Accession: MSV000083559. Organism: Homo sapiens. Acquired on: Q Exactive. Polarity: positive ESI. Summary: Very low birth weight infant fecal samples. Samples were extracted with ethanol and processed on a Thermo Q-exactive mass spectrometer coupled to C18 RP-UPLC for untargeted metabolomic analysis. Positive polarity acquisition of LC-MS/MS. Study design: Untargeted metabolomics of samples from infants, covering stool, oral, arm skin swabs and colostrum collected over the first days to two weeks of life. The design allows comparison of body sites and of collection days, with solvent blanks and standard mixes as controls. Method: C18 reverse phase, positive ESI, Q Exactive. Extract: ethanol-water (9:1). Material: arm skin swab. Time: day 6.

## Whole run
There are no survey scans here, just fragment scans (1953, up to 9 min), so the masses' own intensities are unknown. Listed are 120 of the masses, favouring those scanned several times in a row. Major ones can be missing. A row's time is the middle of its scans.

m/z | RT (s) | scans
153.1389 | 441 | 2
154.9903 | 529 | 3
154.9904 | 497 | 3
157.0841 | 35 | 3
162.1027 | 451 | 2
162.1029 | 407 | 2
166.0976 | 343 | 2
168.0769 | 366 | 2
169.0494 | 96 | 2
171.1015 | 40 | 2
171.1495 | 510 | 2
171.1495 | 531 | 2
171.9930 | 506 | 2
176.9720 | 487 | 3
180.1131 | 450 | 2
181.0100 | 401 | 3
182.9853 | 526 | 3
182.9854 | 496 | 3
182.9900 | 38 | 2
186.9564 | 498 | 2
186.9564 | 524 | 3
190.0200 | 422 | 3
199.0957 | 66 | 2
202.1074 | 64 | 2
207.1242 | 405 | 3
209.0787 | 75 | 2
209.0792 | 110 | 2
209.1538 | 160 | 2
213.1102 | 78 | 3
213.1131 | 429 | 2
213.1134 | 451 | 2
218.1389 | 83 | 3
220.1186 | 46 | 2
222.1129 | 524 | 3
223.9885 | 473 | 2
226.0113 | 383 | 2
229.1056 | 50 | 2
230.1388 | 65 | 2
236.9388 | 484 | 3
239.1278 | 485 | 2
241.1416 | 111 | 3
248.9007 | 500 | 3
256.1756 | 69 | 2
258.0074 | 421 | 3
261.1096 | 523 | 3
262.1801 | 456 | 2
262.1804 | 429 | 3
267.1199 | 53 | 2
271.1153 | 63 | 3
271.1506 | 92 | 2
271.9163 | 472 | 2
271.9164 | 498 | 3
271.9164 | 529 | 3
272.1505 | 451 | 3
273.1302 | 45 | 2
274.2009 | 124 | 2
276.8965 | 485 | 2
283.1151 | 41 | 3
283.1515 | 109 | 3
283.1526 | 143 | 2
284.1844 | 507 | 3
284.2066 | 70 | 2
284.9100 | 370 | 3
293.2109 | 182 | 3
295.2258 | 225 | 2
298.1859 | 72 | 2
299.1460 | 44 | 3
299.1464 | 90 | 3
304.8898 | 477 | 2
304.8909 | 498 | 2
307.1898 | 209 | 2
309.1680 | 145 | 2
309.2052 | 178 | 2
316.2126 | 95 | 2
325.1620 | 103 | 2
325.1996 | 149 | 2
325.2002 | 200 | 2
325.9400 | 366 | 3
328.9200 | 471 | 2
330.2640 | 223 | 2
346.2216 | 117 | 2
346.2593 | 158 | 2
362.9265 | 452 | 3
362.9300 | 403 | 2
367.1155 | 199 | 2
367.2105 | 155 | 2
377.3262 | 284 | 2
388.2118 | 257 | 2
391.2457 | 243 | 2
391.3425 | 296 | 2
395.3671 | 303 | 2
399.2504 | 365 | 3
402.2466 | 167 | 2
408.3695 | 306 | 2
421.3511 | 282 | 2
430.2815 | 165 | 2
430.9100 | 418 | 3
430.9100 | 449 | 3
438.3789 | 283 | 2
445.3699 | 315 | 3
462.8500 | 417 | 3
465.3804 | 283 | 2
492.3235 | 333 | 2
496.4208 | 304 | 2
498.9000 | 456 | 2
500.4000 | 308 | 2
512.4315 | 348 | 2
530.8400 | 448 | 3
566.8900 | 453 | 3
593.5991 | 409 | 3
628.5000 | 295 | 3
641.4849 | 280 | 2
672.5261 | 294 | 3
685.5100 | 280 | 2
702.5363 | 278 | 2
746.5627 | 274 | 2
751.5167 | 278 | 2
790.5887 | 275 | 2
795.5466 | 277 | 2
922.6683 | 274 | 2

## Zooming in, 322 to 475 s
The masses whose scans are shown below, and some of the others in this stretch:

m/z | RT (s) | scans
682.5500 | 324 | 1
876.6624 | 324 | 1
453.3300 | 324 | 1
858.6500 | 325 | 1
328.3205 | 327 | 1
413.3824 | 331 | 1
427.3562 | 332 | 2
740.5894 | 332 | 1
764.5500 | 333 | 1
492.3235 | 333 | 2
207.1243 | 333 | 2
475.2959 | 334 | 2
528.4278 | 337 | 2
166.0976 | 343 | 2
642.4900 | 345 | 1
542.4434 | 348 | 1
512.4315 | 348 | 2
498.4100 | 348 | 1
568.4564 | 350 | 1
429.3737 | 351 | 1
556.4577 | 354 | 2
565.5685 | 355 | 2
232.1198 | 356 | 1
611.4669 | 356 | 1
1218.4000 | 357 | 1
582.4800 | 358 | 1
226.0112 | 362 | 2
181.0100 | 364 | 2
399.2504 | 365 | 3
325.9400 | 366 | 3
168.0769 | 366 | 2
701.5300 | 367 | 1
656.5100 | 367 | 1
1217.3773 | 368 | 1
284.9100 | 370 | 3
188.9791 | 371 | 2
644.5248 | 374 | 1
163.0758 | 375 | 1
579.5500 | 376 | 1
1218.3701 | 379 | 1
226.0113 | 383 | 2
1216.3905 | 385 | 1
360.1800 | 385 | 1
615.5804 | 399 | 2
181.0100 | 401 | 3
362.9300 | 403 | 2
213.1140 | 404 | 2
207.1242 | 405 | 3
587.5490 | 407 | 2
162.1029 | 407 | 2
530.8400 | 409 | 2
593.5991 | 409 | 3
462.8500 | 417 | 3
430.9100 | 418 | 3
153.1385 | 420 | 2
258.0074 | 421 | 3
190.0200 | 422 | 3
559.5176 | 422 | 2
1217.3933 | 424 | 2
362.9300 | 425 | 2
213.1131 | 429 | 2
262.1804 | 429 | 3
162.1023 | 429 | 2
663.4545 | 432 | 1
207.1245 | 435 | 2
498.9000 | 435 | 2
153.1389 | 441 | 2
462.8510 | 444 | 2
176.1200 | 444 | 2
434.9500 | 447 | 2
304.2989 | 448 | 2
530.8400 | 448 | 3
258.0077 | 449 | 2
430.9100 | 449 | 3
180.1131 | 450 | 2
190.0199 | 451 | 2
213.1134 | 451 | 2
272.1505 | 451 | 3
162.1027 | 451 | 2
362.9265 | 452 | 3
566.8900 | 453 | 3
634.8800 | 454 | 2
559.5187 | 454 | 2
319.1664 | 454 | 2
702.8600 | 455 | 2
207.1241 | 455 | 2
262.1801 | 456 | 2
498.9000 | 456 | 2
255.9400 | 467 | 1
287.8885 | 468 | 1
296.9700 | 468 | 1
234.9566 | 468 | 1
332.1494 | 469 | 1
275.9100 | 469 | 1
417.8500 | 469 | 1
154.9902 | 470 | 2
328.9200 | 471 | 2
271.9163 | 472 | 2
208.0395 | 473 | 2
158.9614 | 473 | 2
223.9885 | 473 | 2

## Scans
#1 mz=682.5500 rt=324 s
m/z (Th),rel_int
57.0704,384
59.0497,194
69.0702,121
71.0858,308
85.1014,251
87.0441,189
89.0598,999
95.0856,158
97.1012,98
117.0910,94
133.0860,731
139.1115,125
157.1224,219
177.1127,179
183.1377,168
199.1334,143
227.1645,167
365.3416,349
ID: Tentative composition C36H76NO10+.
Candidates for C36H72O10 [M+NH4]+, with the chance of each: CCCCCCCCC=CCCCCCCCCOCCOCCOCCOCCOCCOCCOCCOCCOCCO: 10% | other: 90%
Annotated peaks: m/z 365.3416 C24H45O2+ | m/z 227.1645 C13H23O3+ | m/z 199.1334 C11H19O3+ | m/z 183.1377 C11H19O2+ | m/z 157.1224 C9H17O2+ | m/z 139.1115 C9H15O+ | m/z 117.0910 C6H13O2+ | m/z 97.1012 C7H13+ | m/z 95.0856 C7H11+ | m/z 87.0441 C4H7O2+ | m/z 85.1014 C6H13+ | m/z 71.0858 C5H11+ | m/z 69.0702 C5H9+ | m/z 59.0497 C3H7O+ | m/z 57.0704 C4H9+

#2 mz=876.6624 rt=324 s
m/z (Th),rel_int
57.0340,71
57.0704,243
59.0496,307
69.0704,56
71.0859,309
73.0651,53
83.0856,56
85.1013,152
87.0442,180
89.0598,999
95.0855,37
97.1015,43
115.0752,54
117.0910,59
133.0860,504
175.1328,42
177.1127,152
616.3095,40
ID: Tentatively CCCCCCCCCCCCCCCCOCCOCCOCCOCCOCCOCCOCCOCCOCCOCCOCCOCCOCCOCCO or a related isomer (C44H90O15, [M+NH4]+).
Annotated peaks: m/z 177.1127 C8H17O4+ | m/z 175.1328 C9H19O3+ | m/z 133.0860 C6H13O3+ | m/z 117.0910 C6H13O2+ | m/z 115.0752 C6H11O2+ | m/z 97.1015 C7H13+ | m/z 89.0598 C4H9O2+ | m/z 87.0442 C4H7O2+ | m/z 85.1013 C6H13+ | m/z 83.0856 C6H11+ | m/z 73.0651 C4H9O+ | m/z 71.0859 C5H11+ | m/z 69.0704 C5H9+ | m/z 59.0496 C3H7O+ | m/z 57.0704 C4H9+ | m/z 57.0340 C3H5O+

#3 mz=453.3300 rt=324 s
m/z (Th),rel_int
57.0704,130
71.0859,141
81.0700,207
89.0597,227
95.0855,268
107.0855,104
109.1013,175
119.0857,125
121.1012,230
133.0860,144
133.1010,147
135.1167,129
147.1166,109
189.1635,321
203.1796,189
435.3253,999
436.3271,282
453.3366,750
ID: Fragments with one fitting formula: 147.1166 C11H15+, 135.1167 C10H15+, 133.1010 C10H13+, 121.1012 C9H13+, 119.0857 C9H11+, 109.1013 C8H13+, 107.0855 C8H11+, 95.0855 C7H11+, 89.0597 C4H9O2+, 81.0700 C6H9+, 71.0859 C5H11+, 57.0704 C4H9+. Commonly read as 89.0597 (polyethylene glycol unit), though other structures fit.

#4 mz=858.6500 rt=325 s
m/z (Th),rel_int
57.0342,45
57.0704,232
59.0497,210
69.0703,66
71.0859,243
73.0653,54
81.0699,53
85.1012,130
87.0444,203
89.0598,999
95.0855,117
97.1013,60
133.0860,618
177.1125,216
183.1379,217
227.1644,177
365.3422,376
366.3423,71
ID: Ion C44H92NO14+, likely [M+NH4]+ of C44H88O14; structure open.
Annotated peaks: m/z 365.3422 C24H45O2+ | m/z 227.1644 C13H23O3+ | m/z 183.1379 C11H19O2+ | m/z 177.1125 C8H17O4+ | m/z 133.0860 C6H13O3+ | m/z 97.1013 C7H13+ | m/z 95.0855 C7H11+ | m/z 89.0598 C4H9O2+ | m/z 87.0444 C4H7O2+ | m/z 85.1012 C6H13+ | m/z 81.0699 C6H9+ | m/z 73.0653 C4H9O+ | m/z 71.0859 C5H11+ | m/z 69.0703 C5H9+ | m/z 59.0497 C3H7O+ | m/z 57.0704 C4H9+ | m/z 57.0342 C3H5O+

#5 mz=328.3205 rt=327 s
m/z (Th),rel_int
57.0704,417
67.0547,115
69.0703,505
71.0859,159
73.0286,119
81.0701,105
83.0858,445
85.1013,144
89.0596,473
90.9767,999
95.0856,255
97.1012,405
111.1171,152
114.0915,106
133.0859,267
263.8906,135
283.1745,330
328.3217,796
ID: Ion C20H42NO2+, likely [M+H]+ of C20H41NO2; structure open.
Annotated peaks: m/z 328.3217 C20H42NO2+ (precursor) | m/z 114.0915 C6H12NO+ | m/z 111.1171 C8H15+ | m/z 97.1012 C7H13+ | m/z 95.0856 C7H11+ | m/z 85.1013 C6H13+ | m/z 83.0858 C6H11+ | m/z 81.0701 C6H9+ | m/z 73.0286 C3H5O2+ | m/z 71.0859 C5H11+ | m/z 69.0703 C5H9+ | m/z 67.0547 C5H7+ | m/z 57.0704 C4H9+

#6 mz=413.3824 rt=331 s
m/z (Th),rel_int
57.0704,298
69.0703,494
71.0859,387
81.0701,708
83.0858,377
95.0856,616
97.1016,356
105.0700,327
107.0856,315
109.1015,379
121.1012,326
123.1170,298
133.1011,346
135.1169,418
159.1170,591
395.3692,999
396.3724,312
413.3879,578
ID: Tentative formulas, best first: C26H53OS+ 0.68. If right, neutral C26H52OS, [M+H]+. Under C26H53OS+: assigned ions: 395.3692 C26H51S+, 135.1169 C10H15+, 123.1170 C9H15+, 121.1012 C9H13+, 109.1015 C8H13+, 107.0856 C8H11+, 97.1016 C7H13+, 95.0856 C7H11+, 83.0858 C6H11+, 81.0701 C6H9+, 71.0859 C5H11+, 69.0703 C5H9+, 57.0704 C4H9+.

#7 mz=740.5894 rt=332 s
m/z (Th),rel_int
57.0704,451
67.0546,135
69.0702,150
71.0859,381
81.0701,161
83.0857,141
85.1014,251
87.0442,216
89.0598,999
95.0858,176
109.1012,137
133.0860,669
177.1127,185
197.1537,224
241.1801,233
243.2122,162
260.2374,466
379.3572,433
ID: Fragments with one fitting formula: 109.1012 C8H13+, 95.0858 C7H11+, 89.0598 C4H9O2+, 87.0442 C4H7O2+, 85.1014 C6H13+, 83.0857 C6H11+, 81.0701 C6H9+, 71.0859 C5H11+, 69.0702 C5H9+, 67.0546 C5H7+, 57.0704 C4H9+. Commonly read as 89.0598 (polyethylene glycol unit), though other structures fit. Tentative formulas, best first: C39H82NO11+ 0.09.

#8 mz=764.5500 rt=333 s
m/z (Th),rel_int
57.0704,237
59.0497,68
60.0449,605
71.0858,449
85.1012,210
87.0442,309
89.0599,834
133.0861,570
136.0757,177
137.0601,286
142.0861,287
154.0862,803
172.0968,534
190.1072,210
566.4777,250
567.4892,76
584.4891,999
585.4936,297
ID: Tentative composition C38H79NNaO12+. Another ion of the same compound would help confirm this.
Annotated peaks: m/z 584.4891 C32H67NNaO6+ | m/z 566.4777 C32H65NNaO5+ | m/z 190.1072 C8H16NO4+ | m/z 172.0968 C8H14NO3+ | m/z 154.0862 C8H12NO2+ | m/z 142.0861 C7H12NO2+ | m/z 137.0601 C8H9O2+ | m/z 136.0757 C8H10NO+ | m/z 133.0861 C6H13O3+ | m/z 89.0599 C4H9O2+ | m/z 87.0442 C4H7O2+ | m/z 85.1012 C6H13+ | m/z 71.0858 C5H11+ | m/z 60.0449 C2H6NO+ | m/z 59.0497 C3H7O+ | m/z 57.0704 C4H9+

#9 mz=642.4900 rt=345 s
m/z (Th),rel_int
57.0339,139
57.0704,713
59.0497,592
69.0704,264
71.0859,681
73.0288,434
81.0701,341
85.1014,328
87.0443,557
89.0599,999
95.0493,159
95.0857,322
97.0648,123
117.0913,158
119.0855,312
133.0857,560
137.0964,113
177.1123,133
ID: Fragments with one fitting formula: 119.0855 C9H11+, 95.0857 C7H11+, 89.0599 C4H9O2+, 87.0443 C4H7O2+, 85.1014 C6H13+, 81.0701 C6H9+, 73.0288 C3H5O2+, 71.0859 C5H11+, 69.0704 C5H9+, 59.0497 C3H7O+, 57.0704 C4H9+, 57.0339 C3H5O+. Commonly read as 89.0599 (polyethylene glycol unit), though other structures fit. Tentative formulas, best first: C36H68NO8+ 0.18.

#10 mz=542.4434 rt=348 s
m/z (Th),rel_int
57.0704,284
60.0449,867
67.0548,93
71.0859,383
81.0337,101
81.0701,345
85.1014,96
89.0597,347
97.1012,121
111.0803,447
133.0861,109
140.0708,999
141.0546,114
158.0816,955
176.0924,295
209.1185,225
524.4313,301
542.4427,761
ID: Tentative composition C31H60NO6+. This scan alone may not settle the call.
Annotated peaks: m/z 542.4427 C31H60NO6+ (precursor) | m/z 524.4313 C31H58NO5+ (H2O lost) | m/z 209.1185 C12H17O3+ | m/z 176.0924 C7H14NO4+ | m/z 158.0816 C7H12NO3+ | m/z 141.0546 C7H9O3+ | m/z 111.0803 C7H11O+ | m/z 97.1012 C7H13+ | m/z 85.1014 C6H13+ | m/z 81.0701 C6H9+ | m/z 81.0337 C5H5O+ | m/z 71.0859 C5H11+ | m/z 67.0548 C5H7+ | m/z 57.0704 C4H9+

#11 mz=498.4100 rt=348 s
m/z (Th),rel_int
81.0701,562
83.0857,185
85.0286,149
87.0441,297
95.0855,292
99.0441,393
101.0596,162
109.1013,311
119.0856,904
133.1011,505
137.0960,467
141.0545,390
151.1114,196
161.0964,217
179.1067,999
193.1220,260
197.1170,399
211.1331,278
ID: Fragments with one fitting formula: 133.1011 C10H13+, 119.0856 C9H11+, 109.1013 C8H13+, 95.0855 C7H11+, 87.0441 C4H7O2+, 85.0286 C4H5O2+, 83.0857 C6H11+, 81.0701 C6H9+.

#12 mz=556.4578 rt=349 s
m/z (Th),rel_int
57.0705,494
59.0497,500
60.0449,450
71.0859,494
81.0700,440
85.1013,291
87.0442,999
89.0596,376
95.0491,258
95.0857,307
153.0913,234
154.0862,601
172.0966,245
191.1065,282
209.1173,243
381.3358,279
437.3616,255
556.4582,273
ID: Composition C32H62NO6+; not identified further. This scan alone may not settle the call.
Annotated peaks: m/z 556.4582 C32H62NO6+ (precursor) | m/z 437.3616 C27H49O4+ | m/z 381.3358 C24H45O3+ | m/z 209.1173 C12H17O3+ | m/z 191.1065 C12H15O2+ | m/z 172.0966 C8H14NO3+ | m/z 154.0862 C8H12NO2+ | m/z 153.0913 C9H13O2+ | m/z 95.0857 C7H11+ | m/z 95.0491 C6H7O+ | m/z 87.0442 C4H7O2+ | m/z 85.1013 C6H13+ | m/z 81.0700 C6H9+ | m/z 71.0859 C5H11+ | m/z 59.0497 C3H7O+ | m/z 57.0705 C4H9+

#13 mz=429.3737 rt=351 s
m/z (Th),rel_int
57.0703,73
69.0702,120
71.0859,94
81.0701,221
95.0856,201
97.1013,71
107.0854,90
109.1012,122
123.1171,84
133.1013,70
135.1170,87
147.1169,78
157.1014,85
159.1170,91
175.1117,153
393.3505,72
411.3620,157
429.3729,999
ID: Tentatively CCC(CCC(C)C1CCC2C3C(=O)C=C4CC(O)CCC4(C)C3CCC12C)C(C)C or a related isomer (C29H48O2, [M+H]+).
Candidates for C29H48O2 [M+H]+, with the chance of each: CCC(CCC(C)C1CCC2C3C(=O)C=C4CC(O)CCC4(C)C3CCC12C)C(C)C: 24% | 6alpha-hydroxystigmast-4-en-3-one, CCC(CCC(C)C1CCC2C3CC(O)C4=CC(=O)CCC4(C)C3CCC12C)C(C)C: 10% | CCC(CCC(C)C1CCC2C3C(C=O)=C4CC(O)CCC4(C)C3CCC12C)C(C)C: 5% | other: 61%
Annotated peaks: m/z 429.3729 C29H49O2+ (precursor) | m/z 411.3620 C29H47O+ (H2O lost) | m/z 393.3505 C29H45+ (2 H2O lost) | m/z 175.1117 C12H15O+ | m/z 159.1170 C12H15+ | m/z 157.1014 C12H13+ | m/z 147.1169 C11H15+ | m/z 135.1170 C10H15+ | m/z 133.1013 C10H13+ | m/z 123.1171 C9H15+ | m/z 109.1012 C8H13+ | m/z 107.0854 C8H11+ | m/z 97.1013 C7H13+ | m/z 95.0856 C7H11+ | m/z 81.0701 C6H9+ | m/z 71.0859 C5H11+ | m/z 69.0702 C5H9+ | m/z 57.0703 C4H9+

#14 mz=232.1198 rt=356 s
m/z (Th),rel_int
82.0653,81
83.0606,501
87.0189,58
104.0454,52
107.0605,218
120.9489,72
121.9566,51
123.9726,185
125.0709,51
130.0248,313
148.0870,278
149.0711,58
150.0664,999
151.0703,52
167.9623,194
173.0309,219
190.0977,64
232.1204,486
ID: Ion C11H14N5O+, likely [M+H]+ of C11H13N5O; structure open.
Annotated peaks: m/z 232.1204 C11H14N5O+ (precursor) | m/z 190.0977 C10H12N3O+ (CH2N2 lost) | m/z 150.0664 C7H8N3O+ (C4H6N2 lost) | m/z 149.0711 C8H9N2O+ (C3H5N3 lost) | m/z 148.0870 C8H10N3+ (C3H4N2O lost) | m/z 125.0709 C6H9N2O+ | m/z 107.0605 C6H7N2+ | m/z 83.0606 C4H7N2+ | m/z 82.0653 C5H8N+

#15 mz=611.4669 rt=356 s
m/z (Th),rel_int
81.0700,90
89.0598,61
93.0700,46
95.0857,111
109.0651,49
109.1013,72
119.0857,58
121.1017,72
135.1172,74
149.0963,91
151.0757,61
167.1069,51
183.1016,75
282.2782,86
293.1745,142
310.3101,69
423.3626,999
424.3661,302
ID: Tentative composition C39H63O5+. The call may need more than this one scan.
Annotated peaks: m/z 423.3626 C30H47O+ | m/z 293.1745 C17H25O4+ | m/z 183.1016 C10H15O3+ | m/z 167.1069 C10H15O2+ | m/z 151.0757 C9H11O2+ | m/z 149.0963 C10H13O+ | m/z 135.1172 C10H15+ | m/z 121.1017 C9H13+ | m/z 119.0857 C9H11+ | m/z 109.1013 C8H13+ | m/z 109.0651 C7H9O+ | m/z 95.0857 C7H11+ | m/z 93.0700 C7H9+ | m/z 81.0700 C6H9+

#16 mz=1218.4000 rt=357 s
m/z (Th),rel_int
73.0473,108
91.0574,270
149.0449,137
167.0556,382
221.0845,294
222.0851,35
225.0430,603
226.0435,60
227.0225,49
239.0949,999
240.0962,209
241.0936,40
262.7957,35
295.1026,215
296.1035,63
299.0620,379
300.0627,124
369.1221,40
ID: Likely siloxane background ion.

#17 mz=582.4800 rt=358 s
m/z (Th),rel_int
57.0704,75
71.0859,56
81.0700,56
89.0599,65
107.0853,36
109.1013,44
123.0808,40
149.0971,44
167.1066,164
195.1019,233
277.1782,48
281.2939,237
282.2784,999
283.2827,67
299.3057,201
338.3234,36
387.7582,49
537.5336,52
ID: Fragments with one fitting formula: 89.0599 C4H9O2+, 81.0700 C6H9+, 71.0859 C5H11+, 57.0704 C4H9+.

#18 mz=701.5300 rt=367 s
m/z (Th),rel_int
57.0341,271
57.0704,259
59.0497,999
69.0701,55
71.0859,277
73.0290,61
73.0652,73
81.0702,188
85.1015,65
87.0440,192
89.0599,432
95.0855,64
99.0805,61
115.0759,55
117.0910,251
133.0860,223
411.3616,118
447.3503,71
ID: Fragments with one fitting formula: 115.0759 C6H11O2+, 95.0855 C7H11+, 89.0599 C4H9O2+, 87.0440 C4H7O2+, 85.1015 C6H13+, 81.0702 C6H9+, 73.0652 C4H9O+, 73.0290 C3H5O2+, 71.0859 C5H11+, 69.0701 C5H9+, 59.0497 C3H7O+, 57.0704 C4H9+, 57.0341 C3H5O+. Commonly read as 89.0599 (polyethylene glycol unit), though other structures fit.

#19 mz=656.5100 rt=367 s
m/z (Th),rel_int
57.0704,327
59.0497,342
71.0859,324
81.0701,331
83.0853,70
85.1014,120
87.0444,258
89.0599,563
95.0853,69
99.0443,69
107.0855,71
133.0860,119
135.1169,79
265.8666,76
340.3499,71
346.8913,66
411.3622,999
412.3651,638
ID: Ion C37H70NO8+, likely [M+NH4]+ of C37H66O8; structure open. This scan alone may not settle the call.
Annotated peaks: m/z 135.1169 C10H15+ | m/z 107.0855 C8H11+ | m/z 99.0443 C5H7O2+ | m/z 95.0853 C7H11+ | m/z 87.0444 C4H7O2+ | m/z 85.1014 C6H13+ | m/z 83.0853 C6H11+ | m/z 81.0701 C6H9+ | m/z 71.0859 C5H11+ | m/z 59.0497 C3H7O+ | m/z 57.0704 C4H9+

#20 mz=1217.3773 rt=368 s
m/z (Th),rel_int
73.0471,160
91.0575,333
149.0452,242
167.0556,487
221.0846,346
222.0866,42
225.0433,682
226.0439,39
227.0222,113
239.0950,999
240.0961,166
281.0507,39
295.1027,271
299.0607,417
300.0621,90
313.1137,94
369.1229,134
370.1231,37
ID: Likely siloxane background ion.

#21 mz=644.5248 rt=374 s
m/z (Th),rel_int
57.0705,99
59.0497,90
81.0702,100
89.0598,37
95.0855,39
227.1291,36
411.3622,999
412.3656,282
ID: Fragments with one fitting formula: 81.0702 C6H9+, 59.0497 C3H7O+, 57.0705 C4H9+.

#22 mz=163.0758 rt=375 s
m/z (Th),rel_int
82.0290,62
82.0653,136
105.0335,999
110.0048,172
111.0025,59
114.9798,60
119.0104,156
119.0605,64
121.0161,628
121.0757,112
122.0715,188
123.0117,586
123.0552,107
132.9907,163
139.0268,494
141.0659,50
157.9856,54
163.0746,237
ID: Composition C10H11O2+; not identified further.

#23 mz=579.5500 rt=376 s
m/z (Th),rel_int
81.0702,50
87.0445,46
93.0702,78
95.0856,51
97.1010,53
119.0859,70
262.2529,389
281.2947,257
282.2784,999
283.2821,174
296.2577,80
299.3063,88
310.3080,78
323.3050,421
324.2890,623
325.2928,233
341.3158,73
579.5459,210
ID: Tentative composition C36H71N2O3+. This scan alone may not settle the call.
Annotated peaks: m/z 579.5459 C36H71N2O3+ (precursor) | m/z 341.3158 C20H41N2O2+ | m/z 324.2890 C20H38NO2+ | m/z 323.3050 C20H39N2O+ | m/z 299.3063 C18H39N2O+ | m/z 296.2577 C18H34NO2+ | m/z 282.2784 C18H36NO+ | m/z 281.2947 C18H37N2+ | m/z 262.2529 C18H32N+ | m/z 119.0859 C9H11+ | m/z 97.1010 C7H13+ | m/z 95.0856 C7H11+ | m/z 93.0702 C7H9+ | m/z 87.0445 C4H7O2+ | m/z 81.0702 C6H9+

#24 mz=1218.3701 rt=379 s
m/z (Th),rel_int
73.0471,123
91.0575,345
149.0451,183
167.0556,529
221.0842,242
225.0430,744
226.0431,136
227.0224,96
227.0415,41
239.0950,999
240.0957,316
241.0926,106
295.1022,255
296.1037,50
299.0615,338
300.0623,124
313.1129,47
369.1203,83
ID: Likely siloxane background ion.

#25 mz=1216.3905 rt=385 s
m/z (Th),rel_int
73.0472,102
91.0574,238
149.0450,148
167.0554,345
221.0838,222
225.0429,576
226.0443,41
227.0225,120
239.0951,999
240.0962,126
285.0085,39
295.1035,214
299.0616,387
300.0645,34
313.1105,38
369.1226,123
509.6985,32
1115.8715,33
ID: Likely siloxane background ion.

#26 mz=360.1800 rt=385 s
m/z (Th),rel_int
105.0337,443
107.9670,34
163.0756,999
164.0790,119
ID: Tentatively Di(propylene glycol) dibenzoate, CC(COCC(C)OC(=O)c1ccccc1)OC(=O)c1ccccc1 (C20H22O5, [M+NH4]+). Likely class: Benzene and substituted derivatives.
Candidates for C20H22O5 [M+NH4]+, with the chance of each: Di(propylene glycol) dibenzoate, CC(COCC(C)OC(=O)c1ccccc1)OC(=O)c1ccccc1: 63% | 2-(2-benzoyloxypropoxy)propyl benzoate, CC(COC(=O)c1ccccc1)OCC(C)OC(=O)c1ccccc1: 14% | 2-(1-benzoyloxypropan-2-yloxy)propyl benzoate, CC(COC(=O)c1ccccc1)OC(C)COC(=O)c1ccccc1: 6% | 3-(3-benzoyloxypropoxy)propyl benzoate, O=C(OCCCOCCCOC(=O)c1ccccc1)c1ccccc1: 4% | other: 13%
Annotated peaks: m/z 163.0756 C10H11O2+ | m/z 105.0337 C7H5O+

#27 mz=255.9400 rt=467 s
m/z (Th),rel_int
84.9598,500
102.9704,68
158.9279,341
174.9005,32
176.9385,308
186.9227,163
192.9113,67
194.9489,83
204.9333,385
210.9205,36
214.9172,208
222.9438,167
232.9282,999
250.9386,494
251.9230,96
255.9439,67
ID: Likely inorganic or metal-containing ion.

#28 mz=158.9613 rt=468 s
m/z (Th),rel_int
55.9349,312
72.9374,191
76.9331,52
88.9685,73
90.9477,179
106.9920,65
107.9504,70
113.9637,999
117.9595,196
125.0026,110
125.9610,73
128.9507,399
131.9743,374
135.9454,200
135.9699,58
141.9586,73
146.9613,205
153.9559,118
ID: Likely inorganic or metal-containing ion.

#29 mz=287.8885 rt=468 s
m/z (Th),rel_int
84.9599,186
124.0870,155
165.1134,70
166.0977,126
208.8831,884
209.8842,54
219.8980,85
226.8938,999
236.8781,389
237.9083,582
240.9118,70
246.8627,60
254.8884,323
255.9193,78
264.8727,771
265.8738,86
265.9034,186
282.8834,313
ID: Likely inorganic or metal-containing ion.

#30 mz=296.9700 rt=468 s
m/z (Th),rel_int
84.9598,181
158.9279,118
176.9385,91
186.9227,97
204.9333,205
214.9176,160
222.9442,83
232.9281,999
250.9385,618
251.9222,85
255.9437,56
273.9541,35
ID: Likely inorganic or metal-containing ion.

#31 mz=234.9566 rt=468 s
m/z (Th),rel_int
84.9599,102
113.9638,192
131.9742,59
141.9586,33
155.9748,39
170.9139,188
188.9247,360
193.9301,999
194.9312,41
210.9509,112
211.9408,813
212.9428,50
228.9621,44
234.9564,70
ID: Likely inorganic or metal-containing ion.

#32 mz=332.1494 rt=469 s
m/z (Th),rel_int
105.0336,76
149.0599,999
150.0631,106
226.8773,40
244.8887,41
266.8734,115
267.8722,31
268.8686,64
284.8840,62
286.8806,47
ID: Tentatively Diethylene glycol dibenzoate, O=C(OCCOCCOC(=O)c1ccccc1)c1ccccc1 or a related isomer (C18H18O5, [M+NH4]+). Another ion of the same compound would help confirm this.
Annotated peaks: m/z 149.0599 C9H9O2+ | m/z 105.0336 C7H5O+

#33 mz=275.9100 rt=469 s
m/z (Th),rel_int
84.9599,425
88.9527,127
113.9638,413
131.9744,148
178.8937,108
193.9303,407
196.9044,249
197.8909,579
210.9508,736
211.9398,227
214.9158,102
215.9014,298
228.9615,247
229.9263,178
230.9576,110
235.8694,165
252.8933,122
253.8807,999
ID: Likely inorganic or metal-containing ion.

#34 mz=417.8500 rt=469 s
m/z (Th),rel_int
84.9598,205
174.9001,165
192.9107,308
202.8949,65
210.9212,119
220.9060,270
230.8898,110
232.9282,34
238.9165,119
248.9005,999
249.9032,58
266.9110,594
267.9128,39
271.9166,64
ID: Likely inorganic or metal-containing ion.

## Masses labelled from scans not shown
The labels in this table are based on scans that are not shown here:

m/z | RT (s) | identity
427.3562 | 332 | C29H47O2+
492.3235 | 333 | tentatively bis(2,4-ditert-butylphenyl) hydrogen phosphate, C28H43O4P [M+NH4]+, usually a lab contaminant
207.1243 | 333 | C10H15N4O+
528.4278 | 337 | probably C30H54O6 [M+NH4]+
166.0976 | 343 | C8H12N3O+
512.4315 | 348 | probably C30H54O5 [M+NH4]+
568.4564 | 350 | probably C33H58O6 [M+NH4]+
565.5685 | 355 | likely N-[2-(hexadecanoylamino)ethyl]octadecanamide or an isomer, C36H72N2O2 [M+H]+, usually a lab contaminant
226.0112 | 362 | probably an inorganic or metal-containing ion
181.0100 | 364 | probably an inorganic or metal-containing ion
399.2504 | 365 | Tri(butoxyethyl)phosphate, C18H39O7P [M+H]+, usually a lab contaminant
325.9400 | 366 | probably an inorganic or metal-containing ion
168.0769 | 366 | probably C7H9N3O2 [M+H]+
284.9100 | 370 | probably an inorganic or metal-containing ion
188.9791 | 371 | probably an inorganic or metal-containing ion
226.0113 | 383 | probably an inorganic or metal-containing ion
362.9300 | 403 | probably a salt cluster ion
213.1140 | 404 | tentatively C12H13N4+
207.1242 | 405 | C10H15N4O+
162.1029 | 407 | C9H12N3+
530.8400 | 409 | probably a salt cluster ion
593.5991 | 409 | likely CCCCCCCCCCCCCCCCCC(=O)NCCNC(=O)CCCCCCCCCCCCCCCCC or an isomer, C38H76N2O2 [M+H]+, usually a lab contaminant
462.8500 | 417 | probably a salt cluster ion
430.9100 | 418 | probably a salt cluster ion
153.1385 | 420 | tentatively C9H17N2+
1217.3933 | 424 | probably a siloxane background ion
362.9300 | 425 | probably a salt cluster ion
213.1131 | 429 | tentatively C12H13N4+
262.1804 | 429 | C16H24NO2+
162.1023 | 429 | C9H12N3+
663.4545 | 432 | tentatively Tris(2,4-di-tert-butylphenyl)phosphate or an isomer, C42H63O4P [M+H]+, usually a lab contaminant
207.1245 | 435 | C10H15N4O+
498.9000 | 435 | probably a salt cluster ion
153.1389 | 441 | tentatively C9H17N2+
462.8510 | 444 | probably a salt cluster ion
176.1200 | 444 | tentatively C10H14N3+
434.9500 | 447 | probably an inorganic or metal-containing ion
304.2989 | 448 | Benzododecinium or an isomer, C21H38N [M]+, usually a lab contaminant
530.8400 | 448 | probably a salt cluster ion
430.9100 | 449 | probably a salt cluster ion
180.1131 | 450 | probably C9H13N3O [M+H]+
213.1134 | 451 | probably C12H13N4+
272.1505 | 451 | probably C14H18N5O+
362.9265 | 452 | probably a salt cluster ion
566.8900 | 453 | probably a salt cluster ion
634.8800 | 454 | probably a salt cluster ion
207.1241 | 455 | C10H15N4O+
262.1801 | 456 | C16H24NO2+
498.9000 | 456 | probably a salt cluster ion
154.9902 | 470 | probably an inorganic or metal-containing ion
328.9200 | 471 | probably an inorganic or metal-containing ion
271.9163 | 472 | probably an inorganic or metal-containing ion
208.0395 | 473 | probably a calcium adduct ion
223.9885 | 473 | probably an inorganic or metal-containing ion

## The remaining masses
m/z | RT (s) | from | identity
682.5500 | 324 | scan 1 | tentatively C36H76NO10+
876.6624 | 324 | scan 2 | tentatively CCCCCCCCCCCCCCCCOCCOCCOCCOCCOCCOCCOCCOCCOCCOCCOCCOCCOCCOCCO or an isomer, C44H90O15 [M+NH4]+, usually a lab contaminant
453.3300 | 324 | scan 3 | unassigned
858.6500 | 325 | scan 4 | probably C44H88O14 [M+NH4]+
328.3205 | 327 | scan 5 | probably C20H41NO2 [M+H]+
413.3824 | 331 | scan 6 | unassigned
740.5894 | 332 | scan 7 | unassigned
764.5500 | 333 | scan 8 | tentatively C38H79NNaO12+
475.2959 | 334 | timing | probably [M+H]+ of the molecule that gives 492.3235 (C28H43O4P), usually a lab contaminant
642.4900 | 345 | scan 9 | unassigned
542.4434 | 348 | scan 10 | tentatively C31H60NO6+
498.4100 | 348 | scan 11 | unassigned
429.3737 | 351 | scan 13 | tentatively CCC(CCC(C)C1CCC2C3C(=O)C=C4CC(O)CCC4(C)C3CCC12C)C(C)C or an isomer, C29H48O2 [M+H]+
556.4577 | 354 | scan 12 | probably C32H62NO6+
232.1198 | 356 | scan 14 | probably C11H13N5O [M+H]+
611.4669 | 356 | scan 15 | tentatively C39H63O5+
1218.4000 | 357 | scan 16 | probably a siloxane background ion
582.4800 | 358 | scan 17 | unassigned
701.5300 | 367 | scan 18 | unassigned
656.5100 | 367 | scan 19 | probably C37H66O8 [M+NH4]+
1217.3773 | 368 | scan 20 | probably a siloxane background ion
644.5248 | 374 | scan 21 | unassigned
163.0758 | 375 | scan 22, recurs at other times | probably C10H11O2+ (perhaps background, or a peak's tail)
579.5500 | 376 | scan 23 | tentatively C36H71N2O3+
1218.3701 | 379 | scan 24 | probably a siloxane background ion
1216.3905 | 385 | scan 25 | probably a siloxane background ion
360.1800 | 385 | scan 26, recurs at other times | tentatively Di(propylene glycol) dibenzoate, C20H22O5 [M+NH4]+, usually a lab contaminant (perhaps background, or a peak's tail)
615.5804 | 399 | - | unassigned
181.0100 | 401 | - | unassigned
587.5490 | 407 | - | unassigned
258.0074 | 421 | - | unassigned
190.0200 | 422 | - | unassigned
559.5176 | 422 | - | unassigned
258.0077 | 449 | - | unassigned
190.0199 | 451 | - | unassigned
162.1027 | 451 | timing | probably [M+H-H2O]+ of the molecule that gives 180.1131 (C9H13N3O)
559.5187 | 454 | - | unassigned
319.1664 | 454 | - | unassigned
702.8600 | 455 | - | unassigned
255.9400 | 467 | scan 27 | probably an inorganic or metal-containing ion
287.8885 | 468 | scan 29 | probably an inorganic or metal-containing ion
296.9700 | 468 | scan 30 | probably an inorganic or metal-containing ion
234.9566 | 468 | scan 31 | probably an inorganic or metal-containing ion
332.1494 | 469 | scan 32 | tentatively Diethylene glycol dibenzoate or an isomer, C18H18O5 [M+NH4]+, usually a lab contaminant
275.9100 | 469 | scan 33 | probably an inorganic or metal-containing ion
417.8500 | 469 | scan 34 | probably an inorganic or metal-containing ion
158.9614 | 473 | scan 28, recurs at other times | probably an inorganic or metal-containing ion (perhaps background, or a peak's tail)

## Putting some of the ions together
- At 333 s, 2 masses probably come from one molecule, tentatively bis(2,4-ditert-butylphenyl) hydrogen phosphate (C28H43O4P), usually a lab contaminant: 492.3235 [M+NH4]+ and 475.2959 [M+H]+.
- At 450 s, 2 masses probably come from one molecule, C9H13N3O: 180.1131 [M+H]+ and 162.1027 [M+H-H2O]+.